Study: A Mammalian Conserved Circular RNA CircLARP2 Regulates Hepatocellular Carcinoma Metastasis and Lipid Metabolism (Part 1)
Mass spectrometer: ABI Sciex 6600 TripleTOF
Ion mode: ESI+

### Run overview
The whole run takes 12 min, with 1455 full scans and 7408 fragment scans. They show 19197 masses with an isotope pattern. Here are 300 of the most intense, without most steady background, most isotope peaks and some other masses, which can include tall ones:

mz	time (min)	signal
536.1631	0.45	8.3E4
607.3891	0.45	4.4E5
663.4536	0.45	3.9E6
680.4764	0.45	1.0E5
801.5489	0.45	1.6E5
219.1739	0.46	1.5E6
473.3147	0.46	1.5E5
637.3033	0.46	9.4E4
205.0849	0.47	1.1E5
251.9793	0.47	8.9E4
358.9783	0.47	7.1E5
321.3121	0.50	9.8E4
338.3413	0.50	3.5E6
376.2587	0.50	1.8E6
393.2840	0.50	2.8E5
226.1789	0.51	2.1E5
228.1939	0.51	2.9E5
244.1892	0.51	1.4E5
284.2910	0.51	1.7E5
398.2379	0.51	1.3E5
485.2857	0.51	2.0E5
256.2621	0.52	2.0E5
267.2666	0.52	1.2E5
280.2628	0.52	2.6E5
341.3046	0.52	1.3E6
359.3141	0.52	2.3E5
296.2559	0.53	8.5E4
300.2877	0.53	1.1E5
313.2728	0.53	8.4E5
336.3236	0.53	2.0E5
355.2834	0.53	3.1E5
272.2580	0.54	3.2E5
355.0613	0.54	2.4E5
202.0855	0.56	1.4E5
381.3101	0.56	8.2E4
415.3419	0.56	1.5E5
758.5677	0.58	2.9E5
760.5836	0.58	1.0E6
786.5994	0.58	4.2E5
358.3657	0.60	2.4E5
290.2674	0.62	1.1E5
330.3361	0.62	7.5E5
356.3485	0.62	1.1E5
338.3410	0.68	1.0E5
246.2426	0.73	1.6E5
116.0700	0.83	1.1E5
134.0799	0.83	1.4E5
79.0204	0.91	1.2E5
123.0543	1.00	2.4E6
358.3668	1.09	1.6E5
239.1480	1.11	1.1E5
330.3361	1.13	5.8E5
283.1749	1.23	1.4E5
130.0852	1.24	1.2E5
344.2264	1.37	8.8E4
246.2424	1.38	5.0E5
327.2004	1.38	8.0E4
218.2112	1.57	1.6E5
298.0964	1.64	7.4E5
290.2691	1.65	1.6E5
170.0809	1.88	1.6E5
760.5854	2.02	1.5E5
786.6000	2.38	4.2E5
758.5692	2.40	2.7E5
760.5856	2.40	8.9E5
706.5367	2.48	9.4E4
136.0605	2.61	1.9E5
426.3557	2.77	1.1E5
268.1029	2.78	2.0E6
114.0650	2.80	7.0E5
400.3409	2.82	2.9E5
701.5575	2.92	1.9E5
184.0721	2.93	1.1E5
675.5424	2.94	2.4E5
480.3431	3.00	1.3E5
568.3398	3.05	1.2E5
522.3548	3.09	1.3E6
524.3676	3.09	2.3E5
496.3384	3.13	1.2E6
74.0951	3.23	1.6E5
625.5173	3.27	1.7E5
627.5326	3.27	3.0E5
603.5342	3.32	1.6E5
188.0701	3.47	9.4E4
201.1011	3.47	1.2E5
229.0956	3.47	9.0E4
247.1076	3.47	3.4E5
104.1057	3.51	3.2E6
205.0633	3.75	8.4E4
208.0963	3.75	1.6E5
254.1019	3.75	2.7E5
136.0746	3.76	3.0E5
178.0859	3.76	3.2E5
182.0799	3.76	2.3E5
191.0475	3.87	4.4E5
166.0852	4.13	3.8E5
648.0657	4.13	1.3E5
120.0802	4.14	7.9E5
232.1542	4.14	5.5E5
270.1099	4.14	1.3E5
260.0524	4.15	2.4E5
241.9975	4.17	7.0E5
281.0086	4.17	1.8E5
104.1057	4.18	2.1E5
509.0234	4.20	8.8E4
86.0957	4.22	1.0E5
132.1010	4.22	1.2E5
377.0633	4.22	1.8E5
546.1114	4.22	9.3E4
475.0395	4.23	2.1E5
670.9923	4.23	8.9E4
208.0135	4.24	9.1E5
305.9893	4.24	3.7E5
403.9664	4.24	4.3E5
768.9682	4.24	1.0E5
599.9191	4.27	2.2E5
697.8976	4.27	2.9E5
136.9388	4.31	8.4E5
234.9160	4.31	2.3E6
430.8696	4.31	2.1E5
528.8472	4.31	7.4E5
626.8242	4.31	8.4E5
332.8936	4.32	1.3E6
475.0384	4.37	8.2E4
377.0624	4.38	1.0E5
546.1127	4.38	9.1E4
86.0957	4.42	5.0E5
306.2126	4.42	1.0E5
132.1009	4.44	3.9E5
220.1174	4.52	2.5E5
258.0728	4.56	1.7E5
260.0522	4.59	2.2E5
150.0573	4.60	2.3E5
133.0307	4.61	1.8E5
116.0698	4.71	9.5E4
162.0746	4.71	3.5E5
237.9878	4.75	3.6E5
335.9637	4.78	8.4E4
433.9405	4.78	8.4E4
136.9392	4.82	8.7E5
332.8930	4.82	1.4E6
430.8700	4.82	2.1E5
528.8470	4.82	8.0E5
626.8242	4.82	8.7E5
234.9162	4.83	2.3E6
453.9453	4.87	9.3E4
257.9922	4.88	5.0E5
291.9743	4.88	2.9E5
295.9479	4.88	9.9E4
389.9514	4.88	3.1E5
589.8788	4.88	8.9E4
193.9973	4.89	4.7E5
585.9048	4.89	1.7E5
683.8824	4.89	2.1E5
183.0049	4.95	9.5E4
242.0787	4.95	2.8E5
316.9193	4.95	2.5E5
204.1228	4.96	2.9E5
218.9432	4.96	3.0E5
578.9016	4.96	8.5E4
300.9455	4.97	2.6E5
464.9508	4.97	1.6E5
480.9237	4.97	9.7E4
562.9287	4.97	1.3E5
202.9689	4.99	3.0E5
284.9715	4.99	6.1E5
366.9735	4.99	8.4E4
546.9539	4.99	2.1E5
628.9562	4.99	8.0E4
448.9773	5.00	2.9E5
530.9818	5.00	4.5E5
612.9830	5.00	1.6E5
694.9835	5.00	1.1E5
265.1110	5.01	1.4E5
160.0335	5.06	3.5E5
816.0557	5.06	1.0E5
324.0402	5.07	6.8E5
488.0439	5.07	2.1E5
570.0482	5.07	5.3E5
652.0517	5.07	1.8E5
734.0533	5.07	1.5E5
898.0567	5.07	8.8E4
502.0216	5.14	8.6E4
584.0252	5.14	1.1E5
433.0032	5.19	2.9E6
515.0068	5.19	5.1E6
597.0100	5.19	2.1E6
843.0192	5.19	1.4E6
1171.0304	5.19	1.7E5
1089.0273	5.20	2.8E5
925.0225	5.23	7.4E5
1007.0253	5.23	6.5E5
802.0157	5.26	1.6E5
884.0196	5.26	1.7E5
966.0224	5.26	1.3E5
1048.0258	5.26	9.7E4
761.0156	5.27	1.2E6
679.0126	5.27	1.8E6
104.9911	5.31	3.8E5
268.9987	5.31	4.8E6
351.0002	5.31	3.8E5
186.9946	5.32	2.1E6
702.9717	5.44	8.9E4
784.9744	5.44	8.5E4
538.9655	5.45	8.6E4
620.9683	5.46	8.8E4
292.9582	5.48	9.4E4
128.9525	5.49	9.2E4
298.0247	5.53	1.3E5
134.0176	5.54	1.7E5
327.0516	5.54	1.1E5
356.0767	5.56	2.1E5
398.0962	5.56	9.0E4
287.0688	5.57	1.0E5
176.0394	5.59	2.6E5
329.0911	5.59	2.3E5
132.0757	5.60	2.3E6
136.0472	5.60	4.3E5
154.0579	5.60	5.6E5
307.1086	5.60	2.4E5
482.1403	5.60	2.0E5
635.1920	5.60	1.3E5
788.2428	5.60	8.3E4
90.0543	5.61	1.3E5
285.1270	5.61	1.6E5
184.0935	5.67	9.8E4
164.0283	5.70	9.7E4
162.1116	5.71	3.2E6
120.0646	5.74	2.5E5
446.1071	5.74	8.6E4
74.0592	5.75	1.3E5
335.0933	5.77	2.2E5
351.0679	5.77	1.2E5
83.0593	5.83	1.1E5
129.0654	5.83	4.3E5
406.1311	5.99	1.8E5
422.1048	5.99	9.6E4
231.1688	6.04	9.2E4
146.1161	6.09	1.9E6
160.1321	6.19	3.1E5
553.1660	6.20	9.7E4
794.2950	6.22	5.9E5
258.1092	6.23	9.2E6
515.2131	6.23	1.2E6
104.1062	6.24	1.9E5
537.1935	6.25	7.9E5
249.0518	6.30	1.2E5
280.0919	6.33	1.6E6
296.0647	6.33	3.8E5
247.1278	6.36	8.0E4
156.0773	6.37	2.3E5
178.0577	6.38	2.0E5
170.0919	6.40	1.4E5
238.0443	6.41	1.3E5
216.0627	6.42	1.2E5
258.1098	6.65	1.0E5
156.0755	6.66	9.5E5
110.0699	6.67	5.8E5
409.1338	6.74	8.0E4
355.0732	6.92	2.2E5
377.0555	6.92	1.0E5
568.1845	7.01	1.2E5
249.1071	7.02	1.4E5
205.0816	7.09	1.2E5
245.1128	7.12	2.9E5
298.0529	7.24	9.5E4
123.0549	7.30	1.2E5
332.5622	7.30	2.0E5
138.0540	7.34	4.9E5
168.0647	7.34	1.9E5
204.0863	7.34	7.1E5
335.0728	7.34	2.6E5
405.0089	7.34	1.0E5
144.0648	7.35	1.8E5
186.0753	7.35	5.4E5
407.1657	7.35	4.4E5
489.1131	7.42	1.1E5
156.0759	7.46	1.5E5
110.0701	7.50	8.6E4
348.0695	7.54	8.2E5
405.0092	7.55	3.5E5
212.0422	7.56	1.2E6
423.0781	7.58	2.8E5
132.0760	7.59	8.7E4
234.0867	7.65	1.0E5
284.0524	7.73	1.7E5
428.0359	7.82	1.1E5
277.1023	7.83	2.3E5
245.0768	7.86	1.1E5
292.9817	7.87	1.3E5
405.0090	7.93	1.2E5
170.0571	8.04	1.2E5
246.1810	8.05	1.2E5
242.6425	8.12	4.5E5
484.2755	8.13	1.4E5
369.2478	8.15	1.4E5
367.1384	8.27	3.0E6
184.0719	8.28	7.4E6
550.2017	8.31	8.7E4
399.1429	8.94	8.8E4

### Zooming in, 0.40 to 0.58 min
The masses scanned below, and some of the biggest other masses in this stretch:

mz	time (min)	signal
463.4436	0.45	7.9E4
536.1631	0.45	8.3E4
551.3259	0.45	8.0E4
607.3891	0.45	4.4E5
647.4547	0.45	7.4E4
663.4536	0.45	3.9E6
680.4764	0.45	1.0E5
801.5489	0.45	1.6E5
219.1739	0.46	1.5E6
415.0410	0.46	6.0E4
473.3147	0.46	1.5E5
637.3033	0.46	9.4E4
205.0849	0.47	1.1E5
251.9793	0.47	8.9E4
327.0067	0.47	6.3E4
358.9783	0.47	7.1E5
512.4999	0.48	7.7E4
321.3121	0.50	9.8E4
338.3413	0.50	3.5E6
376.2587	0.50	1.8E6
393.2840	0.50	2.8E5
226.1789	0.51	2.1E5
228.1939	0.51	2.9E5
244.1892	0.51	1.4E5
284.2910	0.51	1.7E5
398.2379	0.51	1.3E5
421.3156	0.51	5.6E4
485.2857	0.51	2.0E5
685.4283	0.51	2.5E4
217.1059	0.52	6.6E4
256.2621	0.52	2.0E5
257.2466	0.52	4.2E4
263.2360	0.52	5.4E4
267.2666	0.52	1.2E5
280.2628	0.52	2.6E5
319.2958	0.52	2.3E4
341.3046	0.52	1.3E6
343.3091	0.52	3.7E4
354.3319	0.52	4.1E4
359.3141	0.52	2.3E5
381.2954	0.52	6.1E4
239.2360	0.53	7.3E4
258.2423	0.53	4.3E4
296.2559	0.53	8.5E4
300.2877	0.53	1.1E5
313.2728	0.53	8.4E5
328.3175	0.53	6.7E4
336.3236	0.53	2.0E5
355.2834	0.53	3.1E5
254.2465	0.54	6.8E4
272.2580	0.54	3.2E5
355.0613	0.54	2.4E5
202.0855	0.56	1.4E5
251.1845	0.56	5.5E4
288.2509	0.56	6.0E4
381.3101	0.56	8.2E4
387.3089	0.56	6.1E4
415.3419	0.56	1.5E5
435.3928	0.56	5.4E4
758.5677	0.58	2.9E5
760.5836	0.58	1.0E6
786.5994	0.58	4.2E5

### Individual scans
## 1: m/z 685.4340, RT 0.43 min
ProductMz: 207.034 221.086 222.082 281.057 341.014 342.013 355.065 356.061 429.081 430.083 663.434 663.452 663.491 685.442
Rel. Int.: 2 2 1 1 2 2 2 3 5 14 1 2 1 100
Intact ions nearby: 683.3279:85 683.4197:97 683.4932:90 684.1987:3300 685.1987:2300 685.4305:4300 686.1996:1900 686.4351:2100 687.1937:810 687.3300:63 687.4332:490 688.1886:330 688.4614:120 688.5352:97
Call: Reads as siloxane background ion.

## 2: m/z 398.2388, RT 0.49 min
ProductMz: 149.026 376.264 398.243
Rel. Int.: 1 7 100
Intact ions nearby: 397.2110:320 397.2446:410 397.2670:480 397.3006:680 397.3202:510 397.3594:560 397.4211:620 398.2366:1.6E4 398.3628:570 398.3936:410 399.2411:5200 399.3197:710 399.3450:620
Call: Tentative composition C21H33N3NaO3+. Another ion of the same compound would help confirm this.

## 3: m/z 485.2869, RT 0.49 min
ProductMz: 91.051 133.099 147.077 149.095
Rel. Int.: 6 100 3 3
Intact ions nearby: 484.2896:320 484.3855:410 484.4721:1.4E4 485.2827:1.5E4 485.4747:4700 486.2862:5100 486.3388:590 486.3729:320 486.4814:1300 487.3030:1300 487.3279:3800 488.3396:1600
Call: Tentative composition C29H41O6+. Another ion of the same compound would help confirm this. Much of the strong signal is not assigned to this ion.

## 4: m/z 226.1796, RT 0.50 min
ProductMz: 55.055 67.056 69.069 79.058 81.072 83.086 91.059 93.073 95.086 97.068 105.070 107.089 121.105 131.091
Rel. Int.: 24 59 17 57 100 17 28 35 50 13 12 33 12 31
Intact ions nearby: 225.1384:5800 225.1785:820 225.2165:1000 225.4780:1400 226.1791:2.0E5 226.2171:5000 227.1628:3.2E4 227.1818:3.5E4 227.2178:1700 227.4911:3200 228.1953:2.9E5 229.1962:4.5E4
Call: Ion formula C13H24NO2+; adduct and structure open. Another ion of the same compound would help confirm this. Much of the strong signal is not assigned to this ion.

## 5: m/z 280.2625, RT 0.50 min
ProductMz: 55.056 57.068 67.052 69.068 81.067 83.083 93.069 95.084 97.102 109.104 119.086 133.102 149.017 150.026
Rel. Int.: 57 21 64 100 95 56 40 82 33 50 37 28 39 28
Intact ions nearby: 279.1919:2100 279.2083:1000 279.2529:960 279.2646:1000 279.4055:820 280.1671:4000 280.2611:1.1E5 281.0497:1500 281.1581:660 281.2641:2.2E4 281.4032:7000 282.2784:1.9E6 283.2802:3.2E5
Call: Ion formula C18H34NO+; adduct and structure open. Another ion of the same compound would help confirm this. Much of the strong signal is not assigned to this ion.

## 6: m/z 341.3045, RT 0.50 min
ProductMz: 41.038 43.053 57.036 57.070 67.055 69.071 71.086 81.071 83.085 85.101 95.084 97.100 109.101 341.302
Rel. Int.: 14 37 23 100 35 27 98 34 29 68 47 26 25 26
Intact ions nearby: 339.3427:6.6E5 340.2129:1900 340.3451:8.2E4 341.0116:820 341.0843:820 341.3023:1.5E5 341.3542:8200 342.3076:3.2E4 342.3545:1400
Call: A weak lead: MG 18:0, C21H42O4, [M+H-H2O]+.
Peaks:
- m/z 41.038 C3H5+
- m/z 43.053 C3H7+
- m/z 57.070 C4H9+
- m/z 67.055 C5H7+
- m/z 69.071 C5H9+
- m/z 71.086 C5H11+
- m/z 81.071 C6H9+
- m/z 83.085 C6H11+
- m/z 85.101 C6H13+
- m/z 97.100 C7H13+
- m/z 109.101 C8H13+
- m/z 341.302 C21H41O3+ (precursor)

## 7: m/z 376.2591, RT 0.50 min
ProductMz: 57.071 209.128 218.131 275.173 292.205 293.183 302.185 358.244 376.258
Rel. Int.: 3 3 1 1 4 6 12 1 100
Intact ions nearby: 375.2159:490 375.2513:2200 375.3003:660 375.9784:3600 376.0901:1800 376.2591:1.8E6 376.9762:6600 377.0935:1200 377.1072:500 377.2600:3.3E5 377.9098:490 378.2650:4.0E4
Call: Appears at about the same time as scan 2, and the two masses fit one molecule, C21H33N3O3, as [M+Na]+ there and [M+H]+ here. Likely CC(C)(C)C(=O)Nc1cc(NC(=O)C(C)(C)C)cc(NC(=O)C(C)(C)C)c1 (C21H33N3O3, [M+H]+).
Chance of each structure for C21H33N3O3 [M+H]+:
- CC(C)(C)C(=O)Nc1cc(NC(=O)C(C)(C)C)cc(NC(=O)C(C)(C)C)c1: 0.76
- none of these: 0.24
Peaks:
- m/z 57.071 C4H9+ (*C(C)(C)C)
- m/z 209.128 C11H17N2O2+ (loss of C10H17NO)
- m/z 275.173 C16H23N2O2+ (*c1cc(NC(=O)C(C)(C)C)cc(NC(=O)C(C)(C)C)c1)
- m/z 293.183 C16H25N2O3+ (loss of C5H9N)
- m/z 302.185 C17H24N3O2+ (loss of C4H10O)
- m/z 376.258 C21H34N3O3+ (precursor)

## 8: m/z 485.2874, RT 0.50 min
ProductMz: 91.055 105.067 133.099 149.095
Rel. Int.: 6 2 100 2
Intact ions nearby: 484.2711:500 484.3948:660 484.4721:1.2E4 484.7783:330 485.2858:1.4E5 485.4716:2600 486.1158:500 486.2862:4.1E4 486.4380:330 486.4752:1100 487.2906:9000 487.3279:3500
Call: Tentative composition C29H41O6+. Another ion of the same compound would help confirm this. Much of the strong signal is not assigned to this ion.

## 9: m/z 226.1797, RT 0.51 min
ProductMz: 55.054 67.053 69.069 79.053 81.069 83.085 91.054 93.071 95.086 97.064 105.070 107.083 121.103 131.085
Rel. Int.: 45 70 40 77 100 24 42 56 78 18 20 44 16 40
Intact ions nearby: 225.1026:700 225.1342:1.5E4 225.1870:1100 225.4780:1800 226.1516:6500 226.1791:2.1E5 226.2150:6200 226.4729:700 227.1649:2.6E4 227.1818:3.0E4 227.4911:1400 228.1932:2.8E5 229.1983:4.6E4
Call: Ion formula C13H24NO2+; adduct and structure open.
Peaks:
- m/z 55.054 C4H7+ (loss of C9H17NO2)
- m/z 67.053 C5H7+ (loss of C8H17NO2)
- m/z 69.069 C5H9+ (loss of C8H15NO2)
- m/z 79.053 C6H7+ (loss of C7H17NO2)
- m/z 81.069 C6H9+ (loss of C7H15NO2)
- m/z 83.085 C6H11+ (loss of C7H13NO2)
- m/z 91.054 C7H7+
- m/z 93.071 C7H9+ (loss of C6H15NO2)
- m/z 95.086 C7H11+ (loss of C6H13NO2)
- m/z 97.064 C6H9O+ (loss of C7H15NO)
- m/z 105.070 C8H9+
- m/z 131.085 C10H11+

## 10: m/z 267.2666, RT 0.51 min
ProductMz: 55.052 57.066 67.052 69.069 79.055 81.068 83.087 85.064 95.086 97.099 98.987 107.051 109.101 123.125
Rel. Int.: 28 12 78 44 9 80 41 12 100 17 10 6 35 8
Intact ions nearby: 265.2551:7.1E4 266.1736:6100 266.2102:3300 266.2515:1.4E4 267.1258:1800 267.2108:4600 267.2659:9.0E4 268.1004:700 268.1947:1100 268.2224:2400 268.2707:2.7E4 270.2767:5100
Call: Tentative composition C18H35O+. This scan alone may not settle the call. Much of the strong signal is not assigned to this ion.

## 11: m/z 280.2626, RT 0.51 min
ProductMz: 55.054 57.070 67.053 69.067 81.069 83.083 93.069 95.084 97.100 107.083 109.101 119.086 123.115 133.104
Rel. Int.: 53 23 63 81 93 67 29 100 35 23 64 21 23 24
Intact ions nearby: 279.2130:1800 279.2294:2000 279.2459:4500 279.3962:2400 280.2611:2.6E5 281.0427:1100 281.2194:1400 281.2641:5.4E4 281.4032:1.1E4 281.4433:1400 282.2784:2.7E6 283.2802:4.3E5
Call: Ion formula C18H34NO+; adduct and structure open.
Peaks:
- m/z 55.054 C4H7+
- m/z 57.070 C4H9+
- m/z 67.053 C5H7+
- m/z 81.069 C6H9+ (loss of C12H25NO)
- m/z 93.069 C7H9+ (loss of C11H25NO)
- m/z 97.100 C7H13+ (loss of C11H21NO)
- m/z 109.101 C8H13+ (loss of C10H21NO)
- m/z 119.086 C9H11+
- m/z 123.115 C9H15+ (loss of C9H19NO)

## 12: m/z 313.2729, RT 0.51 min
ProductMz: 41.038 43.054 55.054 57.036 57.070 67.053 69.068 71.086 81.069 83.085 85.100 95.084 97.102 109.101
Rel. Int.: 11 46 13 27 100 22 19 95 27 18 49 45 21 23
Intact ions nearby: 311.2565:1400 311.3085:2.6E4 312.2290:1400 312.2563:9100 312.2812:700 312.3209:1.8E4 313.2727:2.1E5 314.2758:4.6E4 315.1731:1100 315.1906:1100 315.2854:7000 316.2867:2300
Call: Probably MG 16:0, C19H38O4, as [M+H-H2O]+.
Peaks:
- m/z 41.038 C3H5+
- m/z 43.054 C3H7+
- m/z 55.054 C4H7+
- m/z 57.070 C4H9+
- m/z 67.053 C5H7+
- m/z 71.086 C5H11+
- m/z 81.069 C6H9+
- m/z 83.085 C6H11+
- m/z 85.100 C6H13+
- m/z 97.102 C7H13+
- m/z 109.101 C8H13+

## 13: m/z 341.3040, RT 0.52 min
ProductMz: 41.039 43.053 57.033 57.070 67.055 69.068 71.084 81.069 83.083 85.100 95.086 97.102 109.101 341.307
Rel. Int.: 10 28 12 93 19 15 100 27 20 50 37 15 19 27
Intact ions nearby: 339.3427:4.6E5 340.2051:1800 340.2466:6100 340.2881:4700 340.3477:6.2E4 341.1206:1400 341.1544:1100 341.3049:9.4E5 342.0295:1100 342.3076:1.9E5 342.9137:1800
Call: A weak lead: MG 18:0, C21H42O4, [M+H-H2O]+.
Peaks:
- m/z 41.039 C3H5+
- m/z 43.053 C3H7+
- m/z 57.033 C3H5O+
- m/z 57.070 C4H9+
- m/z 67.055 C5H7+
- m/z 71.084 C5H11+
- m/z 81.069 C6H9+
- m/z 85.100 C6H13+
- m/z 95.086 C7H11+
- m/z 97.102 C7H13+
- m/z 109.101 C8H13+
- m/z 341.307 C21H41O3+ (precursor)

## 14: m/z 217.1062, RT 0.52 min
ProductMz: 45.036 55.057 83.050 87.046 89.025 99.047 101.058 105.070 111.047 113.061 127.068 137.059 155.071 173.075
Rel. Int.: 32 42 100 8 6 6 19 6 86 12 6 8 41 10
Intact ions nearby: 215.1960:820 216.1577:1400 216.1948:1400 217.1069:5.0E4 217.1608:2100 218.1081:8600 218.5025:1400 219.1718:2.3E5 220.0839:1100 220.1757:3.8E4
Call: Likely formula C10H16O5 ([M+H]+, ion C10H17O5+). This scan alone may not settle the call.
Peaks:
- m/z 83.050 C5H7O+ (loss of C5H10O4)
- m/z 101.058 C5H9O2+ (loss of C5H8O3)
- m/z 105.070 C8H9+
- m/z 113.061 C6H9O2+ (loss of C4H8O3)
- m/z 137.059 C8H9O2+
- m/z 155.071 C8H11O3+ (loss of C2H6O2)

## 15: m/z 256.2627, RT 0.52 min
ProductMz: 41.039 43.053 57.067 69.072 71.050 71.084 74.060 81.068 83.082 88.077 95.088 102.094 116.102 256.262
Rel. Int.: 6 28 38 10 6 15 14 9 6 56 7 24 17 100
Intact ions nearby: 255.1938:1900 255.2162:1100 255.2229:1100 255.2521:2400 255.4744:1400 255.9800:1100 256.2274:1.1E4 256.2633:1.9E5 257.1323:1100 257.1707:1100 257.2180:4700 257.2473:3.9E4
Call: Tentative composition C16H34NO+. Another ion of the same compound would help confirm this.

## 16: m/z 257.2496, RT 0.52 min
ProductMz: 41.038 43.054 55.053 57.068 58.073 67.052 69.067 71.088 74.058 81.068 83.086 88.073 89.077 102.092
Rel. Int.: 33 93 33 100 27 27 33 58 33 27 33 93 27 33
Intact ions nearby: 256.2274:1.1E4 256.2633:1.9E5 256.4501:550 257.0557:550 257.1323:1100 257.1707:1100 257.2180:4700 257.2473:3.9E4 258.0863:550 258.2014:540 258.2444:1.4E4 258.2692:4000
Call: Small ions: 83.086 C6H11+, 57.068 C4H9+, 43.054 C3H7+, 41.038 C3H5+.

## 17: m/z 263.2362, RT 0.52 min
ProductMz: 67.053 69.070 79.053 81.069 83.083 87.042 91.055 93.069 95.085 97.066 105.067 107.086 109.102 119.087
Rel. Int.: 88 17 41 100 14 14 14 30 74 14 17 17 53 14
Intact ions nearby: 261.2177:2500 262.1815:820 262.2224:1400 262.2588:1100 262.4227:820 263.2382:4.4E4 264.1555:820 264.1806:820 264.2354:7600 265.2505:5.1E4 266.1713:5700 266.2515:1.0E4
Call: Ion formula C18H31O+; adduct and structure open.
Peaks:
- m/z 67.053 C5H7+ (loss of C13H24O)
- m/z 69.070 C5H9+ (loss of C13H22O)
- m/z 79.053 C6H7+ (loss of C12H24O)
- m/z 81.069 C6H9+ (loss of C12H22O)
- m/z 91.055 C7H7+ (loss of C11H24O)
- m/z 93.069 C7H9+ (loss of C11H22O)
- m/z 95.085 C7H11+ (loss of C11H20O)
- m/z 97.066 C6H9O+ (loss of C12H22)
- m/z 107.086 C8H11+ (loss of C10H20O)
- m/z 109.102 C8H13+ (loss of C10H18O)

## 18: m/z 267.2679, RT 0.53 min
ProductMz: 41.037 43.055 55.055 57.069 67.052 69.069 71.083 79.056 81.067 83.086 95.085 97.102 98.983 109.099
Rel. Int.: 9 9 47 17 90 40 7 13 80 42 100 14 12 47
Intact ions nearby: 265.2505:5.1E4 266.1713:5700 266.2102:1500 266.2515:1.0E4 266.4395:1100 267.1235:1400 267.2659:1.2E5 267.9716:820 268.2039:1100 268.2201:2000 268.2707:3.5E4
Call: Ion formula C18H35O+; adduct and structure open.
Peaks:
- m/z 41.037 C3H5+
- m/z 43.055 C3H7+
- m/z 55.055 C4H7+
- m/z 57.069 C4H9+
- m/z 69.069 C5H9+ (loss of C13H26O)
- m/z 83.086 C6H11+ (loss of C12H24O)
- m/z 95.085 C7H11+ (loss of C11H24O)
- m/z 97.102 C7H13+ (loss of C11H22O)

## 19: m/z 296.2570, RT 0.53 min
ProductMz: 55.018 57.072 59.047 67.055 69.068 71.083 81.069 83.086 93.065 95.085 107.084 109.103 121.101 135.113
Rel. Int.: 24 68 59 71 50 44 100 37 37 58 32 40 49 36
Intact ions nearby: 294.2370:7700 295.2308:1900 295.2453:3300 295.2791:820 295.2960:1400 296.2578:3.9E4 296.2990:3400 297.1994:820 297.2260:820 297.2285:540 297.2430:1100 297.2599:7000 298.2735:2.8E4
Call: Ion formula C18H34NO2+; adduct and structure open. This scan alone may not settle the call. Much of the strong signal is not assigned to this ion.

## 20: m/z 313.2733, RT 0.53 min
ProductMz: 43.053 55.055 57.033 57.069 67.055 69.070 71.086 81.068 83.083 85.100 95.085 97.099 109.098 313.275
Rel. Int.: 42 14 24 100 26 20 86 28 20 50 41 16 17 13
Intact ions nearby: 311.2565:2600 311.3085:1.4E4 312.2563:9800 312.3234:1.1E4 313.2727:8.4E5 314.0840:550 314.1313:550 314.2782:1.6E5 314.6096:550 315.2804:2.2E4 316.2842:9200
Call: Probably MG 16:0, C19H38O4, as [M+H-H2O]+.
Peaks:
- m/z 43.053 C3H7+
- m/z 55.055 C4H7+
- m/z 57.033 C3H5O+
- m/z 57.069 C4H9+
- m/z 67.055 C5H7+
- m/z 69.070 C5H9+
- m/z 71.086 C5H11+
- m/z 85.100 C6H13+
- m/z 95.085 C7H11+
- m/z 313.275 C19H37O3+ (precursor)

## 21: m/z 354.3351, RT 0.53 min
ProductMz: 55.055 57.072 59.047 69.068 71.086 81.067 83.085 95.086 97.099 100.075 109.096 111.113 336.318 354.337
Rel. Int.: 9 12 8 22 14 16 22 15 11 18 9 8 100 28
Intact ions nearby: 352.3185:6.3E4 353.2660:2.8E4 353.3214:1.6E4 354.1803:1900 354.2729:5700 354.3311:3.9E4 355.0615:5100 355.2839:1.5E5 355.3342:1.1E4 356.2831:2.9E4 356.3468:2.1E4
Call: Tentative composition C22H44NO2+. This scan alone may not settle the call. Much of the strong signal is not assigned to this ion.

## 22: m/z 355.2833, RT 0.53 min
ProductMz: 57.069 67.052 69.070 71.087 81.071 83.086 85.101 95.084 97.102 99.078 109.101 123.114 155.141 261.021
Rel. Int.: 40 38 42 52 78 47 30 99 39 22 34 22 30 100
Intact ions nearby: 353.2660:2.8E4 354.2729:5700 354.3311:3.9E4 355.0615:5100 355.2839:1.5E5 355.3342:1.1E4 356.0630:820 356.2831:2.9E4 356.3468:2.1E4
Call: Tentative composition C21H39O4+.
Peaks:
- m/z 57.069 C4H9+
- m/z 69.070 C5H9+
- m/z 71.087 C5H11+
- m/z 81.071 C6H9+
- m/z 83.086 C6H11+
- m/z 85.101 C6H13+
- m/z 97.102 C7H13+
- m/z 109.101 C8H13+
- m/z 155.141 C10H19O+

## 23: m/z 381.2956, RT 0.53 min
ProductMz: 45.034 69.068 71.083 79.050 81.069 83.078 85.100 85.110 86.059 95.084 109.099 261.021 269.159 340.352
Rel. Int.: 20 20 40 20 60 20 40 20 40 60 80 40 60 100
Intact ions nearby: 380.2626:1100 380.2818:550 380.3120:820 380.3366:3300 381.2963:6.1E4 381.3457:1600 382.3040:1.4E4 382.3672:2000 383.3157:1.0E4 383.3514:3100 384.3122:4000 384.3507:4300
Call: Ion formula C21H42NaO4+; adduct and structure open. Another ion of the same compound would help confirm this. Much of the strong signal is not assigned to this ion.

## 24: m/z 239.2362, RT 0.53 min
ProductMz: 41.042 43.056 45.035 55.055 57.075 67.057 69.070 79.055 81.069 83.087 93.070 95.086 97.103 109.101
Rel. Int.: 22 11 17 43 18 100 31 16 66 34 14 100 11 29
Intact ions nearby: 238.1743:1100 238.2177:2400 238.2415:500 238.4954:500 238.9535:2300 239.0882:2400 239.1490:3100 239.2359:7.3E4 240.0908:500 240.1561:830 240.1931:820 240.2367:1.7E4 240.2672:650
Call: Ion formula C16H31O+; adduct and structure open. This scan alone may not settle the call.
Peaks:
- m/z 55.055 C4H7+ (loss of C12H24O)
- m/z 69.070 C5H9+ (loss of C11H22O)
- m/z 79.055 C6H7+
- m/z 81.069 C6H9+ (loss of C10H22O)
- m/z 93.070 C7H9+
- m/z 95.086 C7H11+ (loss of C9H20O)
- m/z 109.101 C8H13+ (loss of C8H18O)

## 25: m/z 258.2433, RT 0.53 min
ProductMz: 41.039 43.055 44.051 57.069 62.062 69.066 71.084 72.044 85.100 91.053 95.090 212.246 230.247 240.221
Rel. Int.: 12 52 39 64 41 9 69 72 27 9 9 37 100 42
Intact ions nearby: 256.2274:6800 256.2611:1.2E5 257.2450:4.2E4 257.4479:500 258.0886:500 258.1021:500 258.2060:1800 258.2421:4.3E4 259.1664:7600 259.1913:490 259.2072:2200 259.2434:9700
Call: Tentative composition C15H32NO2+. This scan alone may not settle the call.
Peaks:
- m/z 41.039 C3H5+
- m/z 43.055 C3H7+
- m/z 57.069 C4H9+
- m/z 71.084 C5H11+ (loss of C10H21NO2)
- m/z 72.044 C3H6NO+ (loss of C12H26O)
- m/z 85.100 C6H13+ (loss of C9H19NO2)
- m/z 91.053 C7H7+
- m/z 230.247 C14H32NO+ (loss of CO)

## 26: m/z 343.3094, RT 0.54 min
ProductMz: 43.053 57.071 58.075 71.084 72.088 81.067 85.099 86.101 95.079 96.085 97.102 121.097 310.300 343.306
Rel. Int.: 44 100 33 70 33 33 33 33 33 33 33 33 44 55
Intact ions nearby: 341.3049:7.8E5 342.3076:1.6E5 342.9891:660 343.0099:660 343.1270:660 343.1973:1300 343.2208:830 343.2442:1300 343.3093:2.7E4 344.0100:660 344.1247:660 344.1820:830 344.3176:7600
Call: Small ions: 97.102 C7H13+, 71.084 C5H11+, 57.071 C4H9+, 43.053 C3H7+. Ranked ion formulas (unconfirmed): C23H39N2+, score 0.17.

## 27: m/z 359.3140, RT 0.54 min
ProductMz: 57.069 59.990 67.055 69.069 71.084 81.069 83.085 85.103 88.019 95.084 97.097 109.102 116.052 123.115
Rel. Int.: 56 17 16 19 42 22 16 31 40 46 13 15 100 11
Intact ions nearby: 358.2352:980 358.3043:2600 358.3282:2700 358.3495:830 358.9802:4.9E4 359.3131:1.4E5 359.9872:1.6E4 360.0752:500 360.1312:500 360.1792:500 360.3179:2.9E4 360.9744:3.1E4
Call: Elutes with scan 6, and the two masses fit one molecule, C21H42O4, as [M+H-H2O]+ there and [M+H]+ here. The ion is then C21H43O4+.

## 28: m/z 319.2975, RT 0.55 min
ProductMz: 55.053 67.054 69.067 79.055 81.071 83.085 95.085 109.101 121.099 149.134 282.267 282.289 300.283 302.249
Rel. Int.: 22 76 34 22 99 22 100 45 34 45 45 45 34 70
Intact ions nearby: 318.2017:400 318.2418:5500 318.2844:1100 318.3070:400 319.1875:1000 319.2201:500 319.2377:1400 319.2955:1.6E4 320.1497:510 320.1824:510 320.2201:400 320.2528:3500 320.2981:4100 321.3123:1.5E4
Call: Small ions: 109.101 C8H13+, 95.085 C7H11+, 83.085 C6H11+, 81.071 C6H9+, 79.055 C6H7+, 55.053 C4H7+.

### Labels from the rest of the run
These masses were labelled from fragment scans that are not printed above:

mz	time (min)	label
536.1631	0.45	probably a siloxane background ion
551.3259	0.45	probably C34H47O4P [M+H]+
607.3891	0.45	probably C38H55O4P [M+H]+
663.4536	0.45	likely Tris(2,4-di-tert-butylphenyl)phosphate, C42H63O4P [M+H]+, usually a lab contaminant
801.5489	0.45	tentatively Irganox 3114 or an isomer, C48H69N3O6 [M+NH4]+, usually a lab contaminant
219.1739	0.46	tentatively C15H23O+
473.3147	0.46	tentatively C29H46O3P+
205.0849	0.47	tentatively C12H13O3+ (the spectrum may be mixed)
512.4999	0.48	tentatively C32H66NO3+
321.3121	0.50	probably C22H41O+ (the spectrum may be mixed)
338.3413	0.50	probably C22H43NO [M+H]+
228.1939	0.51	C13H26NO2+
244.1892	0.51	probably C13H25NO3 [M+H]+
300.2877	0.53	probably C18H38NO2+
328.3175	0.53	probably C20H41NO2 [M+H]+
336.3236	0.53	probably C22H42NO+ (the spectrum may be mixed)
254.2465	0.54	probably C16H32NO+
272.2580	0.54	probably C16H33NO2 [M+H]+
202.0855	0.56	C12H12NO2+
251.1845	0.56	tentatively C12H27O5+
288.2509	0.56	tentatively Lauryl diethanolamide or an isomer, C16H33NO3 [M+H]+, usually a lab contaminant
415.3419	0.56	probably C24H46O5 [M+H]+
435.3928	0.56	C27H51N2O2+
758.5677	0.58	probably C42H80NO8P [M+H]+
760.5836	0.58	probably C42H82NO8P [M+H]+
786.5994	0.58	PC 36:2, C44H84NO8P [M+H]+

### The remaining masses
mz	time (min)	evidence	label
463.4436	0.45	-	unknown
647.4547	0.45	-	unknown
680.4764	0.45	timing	probably [M+NH4]+ of the molecule that gives 663.4536 (likely Tris(2,4-di-tert-butylphenyl)phosphate), usually a lab contaminant
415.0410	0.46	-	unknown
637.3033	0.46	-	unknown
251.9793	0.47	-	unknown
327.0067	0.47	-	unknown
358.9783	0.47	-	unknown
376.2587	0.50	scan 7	likely CC(C)(C)C(=O)Nc1cc(NC(=O)C(C)(C)C)cc(NC(=O)C(C)(C)C)c1, C21H33N3O3 [M+H]+, usually a lab contaminant
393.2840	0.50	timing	probably [M+NH4]+ of the molecule that gives 376.2587 (C21H33N3O3), usually a lab contaminant
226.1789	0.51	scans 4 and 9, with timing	probably [M+H-H2O]+ of the molecule that gives 244.1892 (C13H25NO3)
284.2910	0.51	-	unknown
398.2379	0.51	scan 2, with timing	probably [M+Na]+ of the molecule that gives 376.2587 (C21H33N3O3), usually a lab contaminant
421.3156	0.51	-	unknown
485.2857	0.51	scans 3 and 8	tentatively C29H41O6+ (the spectrum may be mixed)
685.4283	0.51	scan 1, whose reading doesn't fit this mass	unknown
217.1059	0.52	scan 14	probably C10H16O5 [M+H]+
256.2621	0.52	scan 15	tentatively C16H34NO+
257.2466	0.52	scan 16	unknown
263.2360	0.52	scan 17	C18H31O+
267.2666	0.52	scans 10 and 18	tentatively C18H35O+ (the spectrum may be mixed)
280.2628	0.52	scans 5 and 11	probably C18H34NO+ (the spectrum may be mixed)
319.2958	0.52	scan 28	unknown
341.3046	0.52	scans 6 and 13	tentatively MG 18:0, C21H42O4 [M+H-H2O]+
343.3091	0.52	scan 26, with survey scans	probably an isotope peak of 341.3046
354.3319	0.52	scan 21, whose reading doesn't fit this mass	unknown
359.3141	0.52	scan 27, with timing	probably [M+H]+ of the molecule that gives 341.3046 (tentatively MG 18:0)
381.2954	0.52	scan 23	probably C21H42NaO4+ (the spectrum may be mixed)
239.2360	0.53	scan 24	probably C16H31O+
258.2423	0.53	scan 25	tentatively C15H32NO2+
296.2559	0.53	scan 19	probably C18H34NO2+ (the spectrum may be mixed)
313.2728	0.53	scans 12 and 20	likely MG 16:0, C19H38O4 [M+H-H2O]+
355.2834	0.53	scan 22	tentatively C21H39O4+
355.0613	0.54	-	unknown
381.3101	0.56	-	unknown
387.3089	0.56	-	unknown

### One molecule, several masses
- At 0.45 min, 2 masses probably come from one molecule, likely Tris(2,4-di-tert-butylphenyl)phosphate (C42H63O4P), usually a lab contaminant: 663.4536 [M+H]+ and 680.4764 [M+NH4]+.
- At 0.50 min, 3 masses probably come from one molecule, likely CC(C)(C)C(=O)Nc1cc(NC(=O)C(C)(C)C)cc(NC(=O)C(C)(C)C)c1 (C21H33N3O3), usually a lab contaminant: 376.2587 [M+H]+, 398.2379 [M+Na]+ and 393.2840 [M+NH4]+.
- At 0.51 min, 2 masses probably come from one molecule, C13H25NO3: 244.1892 [M+H]+ and 226.1789 [M+H-H2O]+.
- At 0.52 min, 2 masses probably come from one molecule, tentatively MG 18:0 (C21H42O4): 341.3046 [M+H-H2O]+ and 359.3141 [M+H]+.